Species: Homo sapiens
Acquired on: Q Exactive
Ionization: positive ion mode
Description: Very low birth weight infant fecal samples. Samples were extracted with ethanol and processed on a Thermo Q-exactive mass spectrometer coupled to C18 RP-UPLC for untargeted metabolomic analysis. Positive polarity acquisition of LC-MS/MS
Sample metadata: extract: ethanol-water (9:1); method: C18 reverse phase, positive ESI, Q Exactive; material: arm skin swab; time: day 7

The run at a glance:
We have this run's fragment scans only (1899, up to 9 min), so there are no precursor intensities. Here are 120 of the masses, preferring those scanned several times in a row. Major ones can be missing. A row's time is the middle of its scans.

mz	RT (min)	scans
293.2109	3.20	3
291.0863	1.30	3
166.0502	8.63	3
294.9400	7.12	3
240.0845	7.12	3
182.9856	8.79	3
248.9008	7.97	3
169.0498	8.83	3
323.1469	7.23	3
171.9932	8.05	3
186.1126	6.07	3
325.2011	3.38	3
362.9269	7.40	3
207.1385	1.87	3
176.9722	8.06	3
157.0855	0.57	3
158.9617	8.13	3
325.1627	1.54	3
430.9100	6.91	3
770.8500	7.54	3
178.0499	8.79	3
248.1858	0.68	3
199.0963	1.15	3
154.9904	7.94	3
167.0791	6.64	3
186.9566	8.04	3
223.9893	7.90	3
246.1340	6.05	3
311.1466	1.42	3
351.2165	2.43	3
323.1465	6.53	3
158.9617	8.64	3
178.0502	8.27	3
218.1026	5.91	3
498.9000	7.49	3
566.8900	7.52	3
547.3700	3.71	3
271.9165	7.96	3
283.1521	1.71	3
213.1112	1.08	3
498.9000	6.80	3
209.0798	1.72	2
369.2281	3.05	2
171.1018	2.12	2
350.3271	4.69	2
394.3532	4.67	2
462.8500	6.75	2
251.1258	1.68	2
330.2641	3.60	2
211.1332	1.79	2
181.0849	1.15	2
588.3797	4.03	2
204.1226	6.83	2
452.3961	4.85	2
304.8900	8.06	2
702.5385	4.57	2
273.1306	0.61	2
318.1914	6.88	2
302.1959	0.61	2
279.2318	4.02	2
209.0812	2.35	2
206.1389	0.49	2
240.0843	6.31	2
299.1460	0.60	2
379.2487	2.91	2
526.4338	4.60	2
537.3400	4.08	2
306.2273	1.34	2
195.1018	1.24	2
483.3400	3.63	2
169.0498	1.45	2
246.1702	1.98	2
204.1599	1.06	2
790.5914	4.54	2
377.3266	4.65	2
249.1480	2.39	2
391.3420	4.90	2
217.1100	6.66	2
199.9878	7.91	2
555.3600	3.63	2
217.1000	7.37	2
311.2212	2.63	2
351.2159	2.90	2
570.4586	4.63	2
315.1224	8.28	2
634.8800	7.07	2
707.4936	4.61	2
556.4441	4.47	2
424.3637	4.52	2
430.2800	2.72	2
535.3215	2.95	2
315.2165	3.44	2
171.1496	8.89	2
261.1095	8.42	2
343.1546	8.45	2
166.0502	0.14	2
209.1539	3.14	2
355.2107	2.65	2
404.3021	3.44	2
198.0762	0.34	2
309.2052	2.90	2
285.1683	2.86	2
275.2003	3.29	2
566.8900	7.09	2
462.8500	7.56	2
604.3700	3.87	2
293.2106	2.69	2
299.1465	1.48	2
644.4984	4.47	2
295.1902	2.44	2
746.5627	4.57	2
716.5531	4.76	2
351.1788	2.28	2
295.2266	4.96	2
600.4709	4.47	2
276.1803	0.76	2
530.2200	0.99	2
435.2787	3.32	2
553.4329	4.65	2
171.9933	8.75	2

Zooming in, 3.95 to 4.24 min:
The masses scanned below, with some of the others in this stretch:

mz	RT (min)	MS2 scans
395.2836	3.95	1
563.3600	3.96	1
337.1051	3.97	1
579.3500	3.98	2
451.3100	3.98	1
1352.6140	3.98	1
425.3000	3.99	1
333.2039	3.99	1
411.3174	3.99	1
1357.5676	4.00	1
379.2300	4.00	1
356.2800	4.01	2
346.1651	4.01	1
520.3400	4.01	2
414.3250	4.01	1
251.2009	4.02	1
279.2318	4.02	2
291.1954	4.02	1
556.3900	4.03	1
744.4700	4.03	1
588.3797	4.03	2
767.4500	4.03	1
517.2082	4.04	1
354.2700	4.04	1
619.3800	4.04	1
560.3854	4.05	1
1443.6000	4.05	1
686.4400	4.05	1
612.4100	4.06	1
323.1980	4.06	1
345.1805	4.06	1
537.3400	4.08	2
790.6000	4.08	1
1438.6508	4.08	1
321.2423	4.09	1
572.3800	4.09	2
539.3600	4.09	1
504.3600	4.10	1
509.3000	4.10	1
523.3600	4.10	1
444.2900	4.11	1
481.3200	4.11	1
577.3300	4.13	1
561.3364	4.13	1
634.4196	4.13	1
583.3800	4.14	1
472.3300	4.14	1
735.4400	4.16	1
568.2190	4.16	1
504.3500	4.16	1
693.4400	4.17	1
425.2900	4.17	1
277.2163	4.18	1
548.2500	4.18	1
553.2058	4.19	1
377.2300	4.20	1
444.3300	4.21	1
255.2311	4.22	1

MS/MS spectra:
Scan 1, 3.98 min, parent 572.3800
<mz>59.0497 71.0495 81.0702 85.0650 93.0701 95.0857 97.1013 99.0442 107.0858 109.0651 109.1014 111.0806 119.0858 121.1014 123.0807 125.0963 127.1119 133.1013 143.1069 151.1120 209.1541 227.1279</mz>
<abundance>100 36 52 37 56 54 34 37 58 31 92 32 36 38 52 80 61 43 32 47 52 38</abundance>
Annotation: Best ion formula, uncertain: C30H54NO9+. Another ion of the same compound would help confirm this. Confidence 0.73.
Peak formulas, by exact mass: 227.1279 C12H19O4+; 209.1541 C13H21O2+; 151.1120 C10H15O+; 143.1069 C8H15O2+; 127.1119 C8H15O+; 119.0858 C9H11+; 111.0806 C7H11O+; 109.1014 C8H13+; 109.0651 C7H9O+; 107.0858 C8H11+; 99.0442 C5H7O2+; 97.1013 C7H13+; 95.0857 C7H11+; 93.0701 C7H9+; 85.0650 C5H9O+; 81.0702 C6H9+; 71.0495 C4H7O+; 59.0497 C3H7O+

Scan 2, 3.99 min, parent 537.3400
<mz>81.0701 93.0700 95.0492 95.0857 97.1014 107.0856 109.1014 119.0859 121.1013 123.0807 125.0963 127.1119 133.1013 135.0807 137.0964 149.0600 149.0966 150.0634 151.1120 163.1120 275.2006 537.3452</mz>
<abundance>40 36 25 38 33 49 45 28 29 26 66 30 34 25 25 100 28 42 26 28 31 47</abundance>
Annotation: Best ion formula, uncertain: C30H49O8+. Confidence 0.82. Likely class: Prenol lipids.
Peak formulas, by exact mass: 537.3452 C30H49O8+ precursor; 275.2006 C18H27O2+; 163.1120 C11H15O+; 151.1120 C10H15O+; 149.0600 C9H9O2+; 137.0964 C9H13O+; 127.1119 C8H15O+; 119.0859 C9H11+; 109.1014 C8H13+; 107.0856 C8H11+; 97.1014 C7H13+; 95.0857 C7H11+; 95.0492 C6H7O+; 93.0700 C7H9+; 81.0701 C6H9+

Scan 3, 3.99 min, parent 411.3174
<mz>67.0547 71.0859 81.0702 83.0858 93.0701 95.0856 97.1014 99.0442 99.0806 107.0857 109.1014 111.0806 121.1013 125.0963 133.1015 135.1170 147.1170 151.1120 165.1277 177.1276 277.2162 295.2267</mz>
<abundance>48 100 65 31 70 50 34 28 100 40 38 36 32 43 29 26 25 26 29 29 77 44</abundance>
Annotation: Best ion formula, uncertain: C23H43N2O4+. This scan alone may not settle the call. Confidence 0.58.
Peak formulas, by exact mass: 295.2267 C18H31O3+ loss of C5H12N2O; 277.2162 C18H29O2+ loss of C5H14N2O2; 177.1276 C12H17O+; 165.1277 C11H17O+; 151.1120 C10H15O+; 147.1170 C11H15+; 135.1170 C10H15+; 111.0806 C7H11O+; 109.1014 C8H13+; 107.0857 C8H11+; 99.0806 C6H11O+; 99.0442 C5H7O2+; 97.1014 C7H13+; 95.0856 C7H11+; 93.0701 C7H9+; 83.0858 C6H11+; 81.0702 C6H9+; 71.0859 C5H11+; 67.0547 C5H7+

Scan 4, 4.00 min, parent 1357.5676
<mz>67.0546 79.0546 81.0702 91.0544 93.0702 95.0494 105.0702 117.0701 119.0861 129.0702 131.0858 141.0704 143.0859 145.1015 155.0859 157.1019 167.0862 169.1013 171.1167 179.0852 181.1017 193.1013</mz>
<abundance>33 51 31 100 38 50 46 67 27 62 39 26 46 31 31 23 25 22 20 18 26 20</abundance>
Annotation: By mass alone: 157.1019 C12H13+, 155.0859 C12H11+, 145.1015 C11H13+, 143.0859 C11H11+, 141.0704 C11H9+, 131.0858 C10H11+, 129.0702 C10H9+, 119.0861 C9H11+, 117.0701 C9H9+, 105.0702 C8H9+, 93.0702 C7H9+, 91.0544 C7H7+, 81.0702 C6H9+, 79.0546 C6H7+, 67.0546 C5H7+. Often a marker: 91.0544 (benzyl or tropylium); isomers are possible. No confident formula. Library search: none.

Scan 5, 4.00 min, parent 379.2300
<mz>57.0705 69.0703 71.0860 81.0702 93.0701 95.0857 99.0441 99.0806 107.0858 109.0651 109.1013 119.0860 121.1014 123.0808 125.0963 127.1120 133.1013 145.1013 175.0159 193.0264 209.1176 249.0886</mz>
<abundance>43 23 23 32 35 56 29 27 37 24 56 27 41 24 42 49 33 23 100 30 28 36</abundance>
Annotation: By mass alone: 119.0860 C9H11+, 109.1013 C8H13+, 107.0858 C8H11+, 95.0857 C7H11+, 93.0701 C7H9+, 81.0702 C6H9+, 71.0860 C5H11+, 69.0703 C5H9+, 57.0705 C4H9+. No confident formula. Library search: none.

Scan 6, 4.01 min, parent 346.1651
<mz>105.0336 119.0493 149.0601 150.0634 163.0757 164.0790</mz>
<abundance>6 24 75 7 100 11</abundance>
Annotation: Tentatively 2-(2-benzoyloxyethoxy)ethyl 4-methylbenzoate, Cc1ccc(C(=O)OCCOCCOC(=O)c2ccccc2)cc1 or a related isomer (C19H20O5, [M+NH4]+). Confidence 0.50. Likely class: Benzene and substituted derivatives.
Peak formulas, by exact mass: 163.0757 C10H11O2+ loss of C9H13NO3; 149.0601 C9H9O2+ loss of C10H15NO3; 119.0493 C8H7O+; 105.0336 C7H5O+
Ranked candidates for C19H20O5 [M+NH4]+: 2-(2-benzoyloxyethoxy)ethyl 4-methylbenzoate, Cc1ccc(C(=O)OCCOCCOC(=O)c2ccccc2)cc1 39%; Cc1cccc(C(=O)OCCOCCOC(=O)c2ccccc2)c1 (in silico) 4%; something else 57%

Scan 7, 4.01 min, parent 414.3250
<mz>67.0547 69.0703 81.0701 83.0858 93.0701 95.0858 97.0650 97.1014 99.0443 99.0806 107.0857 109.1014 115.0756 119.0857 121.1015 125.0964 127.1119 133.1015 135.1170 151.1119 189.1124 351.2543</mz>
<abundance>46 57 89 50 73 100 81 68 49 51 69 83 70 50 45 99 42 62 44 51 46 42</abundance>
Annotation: C23H44NO5+; most likely C23H40O5 as [M+NH4]+. No structure assigned. This scan alone may not settle the call. Confidence 0.72.
Peak formulas, by exact mass: 351.2543 C21H35O4+; 189.1124 C9H17O4+; 151.1119 C10H15O+; 135.1170 C10H15+; 127.1119 C8H15O+; 119.0857 C9H11+; 115.0756 C6H11O2+; 109.1014 C8H13+; 107.0857 C8H11+; 99.0806 C6H11O+; 99.0443 C5H7O2+; 97.1014 C7H13+; 97.0650 C6H9O+; 95.0858 C7H11+; 93.0701 C7H9+; 83.0858 C6H11+; 81.0701 C6H9+; 69.0703 C5H9+; 67.0547 C5H7+

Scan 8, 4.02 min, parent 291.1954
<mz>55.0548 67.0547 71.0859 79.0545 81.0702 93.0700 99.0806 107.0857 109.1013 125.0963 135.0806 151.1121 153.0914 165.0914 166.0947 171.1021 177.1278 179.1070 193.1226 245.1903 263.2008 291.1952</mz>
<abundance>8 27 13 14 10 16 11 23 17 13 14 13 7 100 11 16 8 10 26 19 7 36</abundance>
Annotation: Composition C18H27O3+; not identified further. Confidence 0.98.
Peak formulas, by exact mass: 291.1952 C18H27O3+ precursor; 263.2008 C17H27O2+ loss of CO; 245.1903 C17H25O+ loss of CH2O2; 193.1226 C12H17O2+ loss of C6H10O; 179.1070 C11H15O2+ loss of C7H12O; 177.1278 C12H17O+ loss of C6H10O2; 171.1021 C9H15O3+ loss of C9H12; 165.0914 C10H13O2+ loss of C8H14O; 153.0914 C9H13O2+ loss of C9H14O; 151.1121 C10H15O+ loss of C8H12O2; 109.1013 C8H13+ loss of C10H14O3; 107.0857 C8H11+ loss of C10H16O3; 99.0806 C6H11O+ loss of C12H16O2; 93.0700 C7H9+ loss of C11H18O3; 81.0702 C6H9+; 79.0545 C6H7+; 71.0859 C5H11+; 67.0547 C5H7+; 55.0548 C4H7+

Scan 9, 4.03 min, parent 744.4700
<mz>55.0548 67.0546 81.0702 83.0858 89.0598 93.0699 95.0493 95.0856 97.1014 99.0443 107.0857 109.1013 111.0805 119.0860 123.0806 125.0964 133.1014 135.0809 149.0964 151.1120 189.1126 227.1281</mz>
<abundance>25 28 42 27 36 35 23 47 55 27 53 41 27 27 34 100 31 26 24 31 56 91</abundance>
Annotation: By mass alone: 119.0860 C9H11+, 109.1013 C8H13+, 107.0857 C8H11+, 97.1014 C7H13+, 89.0598 C4H9O2+, 83.0858 C6H11+, 81.0702 C6H9+, 67.0546 C5H7+, 55.0548 C4H7+. Often a marker: 89.0598 (polyethylene glycol unit); isomers are possible. Candidate ion formulas, none certain: C42H66NO10+, score 0.10. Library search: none.

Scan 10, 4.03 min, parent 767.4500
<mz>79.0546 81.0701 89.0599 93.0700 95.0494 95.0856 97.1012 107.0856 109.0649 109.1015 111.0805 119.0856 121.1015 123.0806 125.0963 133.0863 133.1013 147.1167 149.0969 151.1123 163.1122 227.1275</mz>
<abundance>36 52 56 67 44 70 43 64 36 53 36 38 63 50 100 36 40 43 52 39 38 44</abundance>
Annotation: Best ion formula, uncertain: C39H68NaO13+. Another ion of the same compound would help confirm this. Confidence 0.65.
Peak formulas, by exact mass: 163.1122 C11H15O+; 151.1123 C10H15O+; 147.1167 C11H15+; 119.0856 C9H11+; 111.0805 C7H11O+; 109.1015 C8H13+; 109.0649 C7H9O+; 107.0856 C8H11+; 97.1012 C7H13+; 95.0856 C7H11+; 95.0494 C6H7O+; 93.0700 C7H9+; 89.0599 C4H9O2+; 81.0701 C6H9+; 79.0546 C6H7+

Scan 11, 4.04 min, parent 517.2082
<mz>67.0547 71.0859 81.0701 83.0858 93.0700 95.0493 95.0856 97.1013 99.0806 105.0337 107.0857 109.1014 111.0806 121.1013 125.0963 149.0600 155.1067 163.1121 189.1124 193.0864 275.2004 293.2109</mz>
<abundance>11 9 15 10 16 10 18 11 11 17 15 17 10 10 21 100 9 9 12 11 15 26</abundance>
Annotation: Best ion formula, uncertain: C27H33O10+. Confidence 0.64.
Peak formulas, by exact mass: 275.2004 C18H27O2+; 193.0864 C11H13O3+; 189.1124 C9H17O4+; 163.1121 C11H15O+; 155.1067 C9H15O2+; 149.0600 C9H9O2+; 111.0806 C7H11O+; 109.1014 C8H13+; 107.0857 C8H11+; 105.0337 C7H5O+; 99.0806 C6H11O+; 97.1013 C7H13+; 95.0856 C7H11+; 95.0493 C6H7O+; 93.0700 C7H9+; 83.0858 C6H11+; 81.0701 C6H9+; 71.0859 C5H11+; 67.0547 C5H7+
Ranked candidates for C27H32O10 [M+H]+: O=C(CCCC(=O)OCCOCCOC(=O)c1ccccc1)OCCOCCOC(=O)c1ccccc1 (in silico) 11%; something else 89%

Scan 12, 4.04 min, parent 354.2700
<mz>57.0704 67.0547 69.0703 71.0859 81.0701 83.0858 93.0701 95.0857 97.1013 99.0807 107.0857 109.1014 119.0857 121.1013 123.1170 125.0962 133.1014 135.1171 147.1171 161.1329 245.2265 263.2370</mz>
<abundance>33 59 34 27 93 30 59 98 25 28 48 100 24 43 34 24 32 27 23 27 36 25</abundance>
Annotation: Best ion formula, uncertain: C21H37O4+. The selected precursor is its M+1 isotope peak. Confidence 0.76.

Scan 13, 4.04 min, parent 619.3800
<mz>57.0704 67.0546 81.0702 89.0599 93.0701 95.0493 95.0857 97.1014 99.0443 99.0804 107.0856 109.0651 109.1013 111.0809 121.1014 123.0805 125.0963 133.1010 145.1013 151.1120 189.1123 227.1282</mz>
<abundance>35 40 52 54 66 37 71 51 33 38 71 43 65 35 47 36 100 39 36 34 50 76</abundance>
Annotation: Best ion formula, uncertain: C33H56NaO9+. This spectrum alone may not be enough to confirm it. Confidence 0.51.
Peak formulas, by exact mass: 227.1282 C12H19O4+; 189.1123 C9H17O4+; 151.1120 C10H15O+; 145.1013 C11H13+; 111.0809 C7H11O+; 109.1013 C8H13+; 109.0651 C7H9O+; 107.0856 C8H11+; 99.0804 C6H11O+; 99.0443 C5H7O2+; 97.1014 C7H13+; 95.0857 C7H11+; 95.0493 C6H7O+; 93.0701 C7H9+; 81.0702 C6H9+; 67.0546 C5H7+; 57.0704 C4H9+

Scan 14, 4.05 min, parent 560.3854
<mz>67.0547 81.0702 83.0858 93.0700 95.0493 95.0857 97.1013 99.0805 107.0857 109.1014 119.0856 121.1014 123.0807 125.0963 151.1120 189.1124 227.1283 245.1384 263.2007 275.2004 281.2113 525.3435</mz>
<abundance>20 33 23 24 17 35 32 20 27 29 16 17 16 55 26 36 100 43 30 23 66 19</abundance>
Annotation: By mass alone: 109.1014 C8H13+, 107.0857 C8H11+, 97.1013 C7H13+, 95.0857 C7H11+, 93.0700 C7H9+, 83.0858 C6H11+, 81.0702 C6H9+, 67.0547 C5H7+. No confident formula. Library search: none.

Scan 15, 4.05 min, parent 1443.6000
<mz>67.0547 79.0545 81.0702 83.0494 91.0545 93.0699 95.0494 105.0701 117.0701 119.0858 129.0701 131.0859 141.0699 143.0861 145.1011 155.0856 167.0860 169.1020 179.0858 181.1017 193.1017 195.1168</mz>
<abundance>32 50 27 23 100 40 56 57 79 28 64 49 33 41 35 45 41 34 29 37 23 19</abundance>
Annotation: By mass alone: 169.1020 C13H13+, 143.0861 C11H11+, 131.0859 C10H11+, 119.0858 C9H11+, 117.0701 C9H9+, 105.0701 C8H9+, 91.0545 C7H7+, 81.0702 C6H9+, 79.0545 C6H7+, 67.0547 C5H7+. Often a marker: 91.0545 (benzyl or tropylium); isomers are possible. No confident formula. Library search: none.

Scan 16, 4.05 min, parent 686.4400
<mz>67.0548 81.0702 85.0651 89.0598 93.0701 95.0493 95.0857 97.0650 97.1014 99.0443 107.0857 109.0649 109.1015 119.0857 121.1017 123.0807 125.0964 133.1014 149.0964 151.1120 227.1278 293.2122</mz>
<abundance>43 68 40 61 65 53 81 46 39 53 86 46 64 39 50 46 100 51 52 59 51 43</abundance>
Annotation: Best ion formula, uncertain: C36H64NO11+. This spectrum alone may not be enough to confirm it. Confidence 0.61.
Peak formulas, by exact mass: 293.2122 C18H29O3+; 227.1278 C12H19O4+; 151.1120 C10H15O+; 119.0857 C9H11+; 109.1015 C8H13+; 109.0649 C7H9O+; 107.0857 C8H11+; 99.0443 C5H7O2+; 97.1014 C7H13+; 97.0650 C6H9O+; 95.0857 C7H11+; 95.0493 C6H7O+; 93.0701 C7H9+; 89.0598 C4H9O2+; 85.0651 C5H9O+; 81.0702 C6H9+; 67.0548 C5H7+

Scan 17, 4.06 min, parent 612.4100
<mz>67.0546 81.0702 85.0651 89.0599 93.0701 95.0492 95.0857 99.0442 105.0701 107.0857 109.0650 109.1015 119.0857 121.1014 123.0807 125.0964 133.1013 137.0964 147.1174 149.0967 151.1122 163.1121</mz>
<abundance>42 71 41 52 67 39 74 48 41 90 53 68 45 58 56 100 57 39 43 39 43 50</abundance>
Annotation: C33H58NO9+; most likely C33H54O9 as [M+NH4]+. No structure assigned. Confidence 0.76.
Peak formulas, by exact mass: 163.1121 C11H15O+; 151.1122 C10H15O+; 147.1174 C11H15+; 137.0964 C9H13O+; 119.0857 C9H11+; 109.1015 C8H13+; 109.0650 C7H9O+; 107.0857 C8H11+; 105.0701 C8H9+; 99.0442 C5H7O2+; 95.0857 C7H11+; 95.0492 C6H7O+; 93.0701 C7H9+; 85.0651 C5H9O+; 81.0702 C6H9+; 67.0546 C5H7+

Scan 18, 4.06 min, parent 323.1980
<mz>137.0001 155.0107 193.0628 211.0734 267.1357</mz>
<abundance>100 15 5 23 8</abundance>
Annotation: Likely butyl 3-dibutoxyphosphorylpropanoate, CCCCOC(=O)CCP(=O)(OCCCC)OCCCC (C15H31O5P, [M+H]+). Confidence 0.73. Likely class: Organic phosphonic acids and derivatives.
Peak formulas, by exact mass: 267.1357 C11H24O5P+ loss of C4H8; 211.0734 C7H16O5P+ loss of C8H16; 193.0628 C7H14O4P+ loss of C8H18O; 155.0107 C3H8O5P+ loss of C12H24; 137.0001 C3H6O4P+ loss of C12H26O
Ranked candidates for C15H31O5P [M+H]+: butyl 3-dibutoxyphosphorylpropanoate, CCCCOC(=O)CCP(=O)(OCCCC)OCCCC 73%; something else 27%

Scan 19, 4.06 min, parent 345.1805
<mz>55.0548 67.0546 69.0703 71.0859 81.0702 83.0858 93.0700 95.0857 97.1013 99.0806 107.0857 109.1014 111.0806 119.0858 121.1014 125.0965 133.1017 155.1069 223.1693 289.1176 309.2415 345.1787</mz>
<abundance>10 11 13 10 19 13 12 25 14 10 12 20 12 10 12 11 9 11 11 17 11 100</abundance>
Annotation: Elutes with scan 18, and the two masses fit one molecule, C15H31O5P, as [M+H]+ there and [M+Na]+ here. Without that clue: Neutral losses: C4H8 to 289.1176. By mass alone: 119.0858 C9H11+, 109.1014 C8H13+, 107.0857 C8H11+, 97.1013 C7H13+, 95.0857 C7H11+, 93.0700 C7H9+, 83.0858 C6H11+, 81.0702 C6H9+, 71.0859 C5H11+, 69.0703 C5H9+, 67.0546 C5H7+, 55.0548 C4H7+. Candidate ion formulas, none certain: C19H25N2O4+, score 0.20. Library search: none.

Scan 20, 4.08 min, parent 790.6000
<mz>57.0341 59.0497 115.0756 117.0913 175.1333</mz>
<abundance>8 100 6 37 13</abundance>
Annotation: By mass alone: 59.0497 C3H7O+, 57.0341 C3H5O+. No confident formula. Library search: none.

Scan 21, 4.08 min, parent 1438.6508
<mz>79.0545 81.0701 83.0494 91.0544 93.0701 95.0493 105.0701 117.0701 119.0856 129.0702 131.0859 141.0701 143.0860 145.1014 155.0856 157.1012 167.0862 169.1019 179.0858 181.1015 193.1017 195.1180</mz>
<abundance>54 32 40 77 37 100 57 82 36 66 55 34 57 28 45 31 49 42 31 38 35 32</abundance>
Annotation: By mass alone: 169.1019 C13H13+, 145.1014 C11H13+, 143.0860 C11H11+, 141.0701 C11H9+, 131.0859 C10H11+, 129.0702 C10H9+, 117.0701 C9H9+, 105.0701 C8H9+, 93.0701 C7H9+, 91.0544 C7H7+, 81.0701 C6H9+, 79.0545 C6H7+. Often a marker: 91.0544 (benzyl or tropylium); isomers are possible. No confident formula. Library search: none.

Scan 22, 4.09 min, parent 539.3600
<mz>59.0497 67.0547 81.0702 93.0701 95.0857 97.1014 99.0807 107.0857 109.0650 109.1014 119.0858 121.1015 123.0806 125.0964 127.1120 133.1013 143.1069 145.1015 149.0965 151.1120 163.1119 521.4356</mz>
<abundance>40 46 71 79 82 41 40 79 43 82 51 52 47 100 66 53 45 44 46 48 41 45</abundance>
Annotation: Best ion formula, uncertain: C30H51O8+. Confidence 0.88.
Peak formulas, by exact mass: 163.1119 C11H15O+; 151.1120 C10H15O+; 145.1015 C11H13+; 143.1069 C8H15O2+; 127.1120 C8H15O+; 119.0858 C9H11+; 109.1014 C8H13+; 109.0650 C7H9O+; 107.0857 C8H11+; 99.0807 C6H11O+; 97.1014 C7H13+; 95.0857 C7H11+; 93.0701 C7H9+; 81.0702 C6H9+; 67.0547 C5H7+; 59.0497 C3H7O+

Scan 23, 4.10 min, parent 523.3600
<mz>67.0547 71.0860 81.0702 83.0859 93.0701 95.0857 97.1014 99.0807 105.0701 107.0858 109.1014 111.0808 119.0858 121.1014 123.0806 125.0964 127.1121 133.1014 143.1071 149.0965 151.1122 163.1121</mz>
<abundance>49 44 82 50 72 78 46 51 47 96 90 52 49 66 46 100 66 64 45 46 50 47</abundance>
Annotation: Best ion formula, uncertain: C30H51O7+. Confidence 0.73.
Peak formulas, by exact mass: 163.1121 C11H15O+; 151.1122 C10H15O+; 143.1071 C8H15O2+; 127.1121 C8H15O+; 119.0858 C9H11+; 111.0808 C7H11O+; 109.1014 C8H13+; 107.0858 C8H11+; 105.0701 C8H9+; 99.0807 C6H11O+; 97.1014 C7H13+; 95.0857 C7H11+; 93.0701 C7H9+; 83.0859 C6H11+; 81.0702 C6H9+; 71.0860 C5H11+; 67.0547 C5H7+

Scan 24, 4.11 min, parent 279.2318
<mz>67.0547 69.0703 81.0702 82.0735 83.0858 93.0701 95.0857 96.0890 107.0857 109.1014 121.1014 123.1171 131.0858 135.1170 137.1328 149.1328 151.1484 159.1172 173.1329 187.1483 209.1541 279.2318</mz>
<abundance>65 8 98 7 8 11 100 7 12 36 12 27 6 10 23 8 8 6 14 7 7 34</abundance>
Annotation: Composition C18H31O2+; not identified further. Confidence 1.00. Likely class: Fatty Acyls.
Peak formulas, by exact mass: 279.2318 C18H31O2+ precursor; 209.1541 C13H21O2+ loss of C5H10; 151.1484 C11H19+ loss of C7H12O2; 149.1328 C11H17+ loss of C7H14O2; 137.1328 C10H17+ loss of C8H14O2; 135.1170 C10H15+ loss of C8H16O2; 131.0858 C10H11+; 123.1171 C9H15+ loss of C9H16O2; 109.1014 C8H13+ loss of C10H18O2; 107.0857 C8H11+ loss of C10H20O2; 95.0857 C7H11+ loss of C11H20O2; 93.0701 C7H9+ loss of C11H22O2; 83.0858 C6H11+ loss of C12H20O2; 81.0702 C6H9+ loss of C12H22O2; 69.0703 C5H9+; 67.0547 C5H7+

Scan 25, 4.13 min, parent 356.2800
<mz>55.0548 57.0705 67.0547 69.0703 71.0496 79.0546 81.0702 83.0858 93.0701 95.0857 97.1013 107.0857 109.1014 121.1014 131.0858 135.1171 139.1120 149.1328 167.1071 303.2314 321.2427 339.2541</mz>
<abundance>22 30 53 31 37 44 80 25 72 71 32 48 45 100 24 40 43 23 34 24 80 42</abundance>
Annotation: C20H38NO4+; most likely C20H34O4 as [M+NH4]+. No structure assigned. Confidence 0.95.
Peak formulas, by exact mass: 339.2541 C20H35O4+ loss of NH3; 321.2427 C20H33O3+ loss of H2O + NH3; 303.2314 C20H31O2+ loss of 2 H2O + NH3; 167.1071 C10H15O2+ loss of C10H23NO2; 149.1328 C11H17+; 139.1120 C9H15O+; 135.1171 C10H15+; 131.0858 C10H11+; 109.1014 C8H13+; 107.0857 C8H11+; 97.1013 C7H13+; 95.0857 C7H11+; 93.0701 C7H9+; 83.0858 C6H11+; 81.0702 C6H9+; 79.0546 C6H7+; 71.0496 C4H7O+; 69.0703 C5H9+; 67.0547 C5H7+; 57.0705 C4H9+; 55.0548 C4H7+

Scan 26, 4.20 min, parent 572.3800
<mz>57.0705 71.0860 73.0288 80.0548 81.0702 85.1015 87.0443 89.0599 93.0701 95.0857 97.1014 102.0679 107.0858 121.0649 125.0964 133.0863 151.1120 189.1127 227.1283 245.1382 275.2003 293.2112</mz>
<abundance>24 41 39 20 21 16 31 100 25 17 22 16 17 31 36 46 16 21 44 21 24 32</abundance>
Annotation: By mass alone: 107.0858 C8H11+, 97.1014 C7H13+, 95.0857 C7H11+, 93.0701 C7H9+, 89.0599 C4H9O2+, 87.0443 C4H7O2+, 85.1015 C6H13+, 81.0702 C6H9+, 73.0288 C3H5O2+, 71.0860 C5H11+, 57.0705 C4H9+. Often a marker: 89.0599 (polyethylene glycol unit); isomers are possible. Candidate ion formulas, none certain: C30H54NO9+, score 0.20. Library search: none.

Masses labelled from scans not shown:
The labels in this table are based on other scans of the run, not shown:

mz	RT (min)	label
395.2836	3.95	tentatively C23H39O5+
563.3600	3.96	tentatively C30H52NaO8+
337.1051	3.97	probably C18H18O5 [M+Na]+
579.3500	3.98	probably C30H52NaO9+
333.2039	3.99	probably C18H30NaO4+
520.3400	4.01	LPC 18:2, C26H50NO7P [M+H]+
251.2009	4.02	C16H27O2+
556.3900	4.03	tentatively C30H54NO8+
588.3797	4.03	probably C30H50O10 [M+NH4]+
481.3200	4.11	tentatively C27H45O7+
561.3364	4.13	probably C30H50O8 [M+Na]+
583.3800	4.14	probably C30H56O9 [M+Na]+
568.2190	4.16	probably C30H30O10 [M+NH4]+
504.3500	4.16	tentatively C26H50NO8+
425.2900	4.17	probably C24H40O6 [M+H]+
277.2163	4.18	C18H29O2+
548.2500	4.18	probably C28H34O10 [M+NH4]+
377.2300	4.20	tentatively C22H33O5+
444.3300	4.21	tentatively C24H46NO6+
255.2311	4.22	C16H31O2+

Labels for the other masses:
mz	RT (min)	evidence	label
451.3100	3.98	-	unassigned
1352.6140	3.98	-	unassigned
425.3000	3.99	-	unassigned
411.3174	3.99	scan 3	tentatively C23H43N2O4+
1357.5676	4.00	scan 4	unassigned
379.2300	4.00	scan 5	unassigned
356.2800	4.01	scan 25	probably C20H34O4 [M+NH4]+
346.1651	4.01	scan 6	tentatively 2-(2-benzoyloxyethoxy)ethyl 4-methylbenzoate or an isomer, C19H20O5 [M+NH4]+, usually a lab contaminant
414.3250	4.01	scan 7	probably C23H40O5 [M+NH4]+
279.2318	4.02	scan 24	C18H31O2+
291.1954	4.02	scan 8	C18H27O3+
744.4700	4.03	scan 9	unassigned
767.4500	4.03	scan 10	tentatively C39H68NaO13+
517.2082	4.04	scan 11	tentatively C27H33O10+
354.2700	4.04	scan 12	perhaps an isotope peak of C21H37O4+
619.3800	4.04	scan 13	tentatively C33H56NaO9+
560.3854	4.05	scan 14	unassigned
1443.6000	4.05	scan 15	unassigned
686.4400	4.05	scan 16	tentatively C36H64NO11+
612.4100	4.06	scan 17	probably C33H54O9 [M+NH4]+
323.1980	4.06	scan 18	likely butyl 3-dibutoxyphosphorylpropanoate, C15H31O5P [M+H]+, usually a lab contaminant
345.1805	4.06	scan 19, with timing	probably [M+Na]+ of the molecule that gives 323.1980 (likely butyl 3-dibutoxyphosphorylpropanoate), usually a lab contaminant
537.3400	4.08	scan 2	tentatively C30H49O8+
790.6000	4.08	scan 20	unassigned
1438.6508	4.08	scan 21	unassigned
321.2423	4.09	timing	probably [M+H-H2O]+ of the molecule that gives 356.2800 (C20H34O4)
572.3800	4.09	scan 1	tentatively C30H54NO9+
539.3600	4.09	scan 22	tentatively C30H51O8+
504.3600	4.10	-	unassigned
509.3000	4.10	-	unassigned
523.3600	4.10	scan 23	tentatively C30H51O7+
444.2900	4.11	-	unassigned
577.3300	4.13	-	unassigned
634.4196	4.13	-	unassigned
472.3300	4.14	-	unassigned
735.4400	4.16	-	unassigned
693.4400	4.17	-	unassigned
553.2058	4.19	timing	probably [M+Na]+ of the molecule that gives 548.2500 (C28H34O10)

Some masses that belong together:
- At 4.01 min, 2 masses probably come from one molecule, C20H34O4: 356.2800 [M+NH4]+ and 321.2423 [M+H-H2O]+.
- At 4.06 min, 2 masses probably come from one molecule, likely butyl 3-dibutoxyphosphorylpropanoate (C15H31O5P), usually a lab contaminant: 323.1980 [M+H]+ and 345.1805 [M+Na]+.
- At 4.18 min, 2 masses probably come from one molecule, C28H34O10: 548.2500 [M+NH4]+ and 553.2058 [M+Na]+.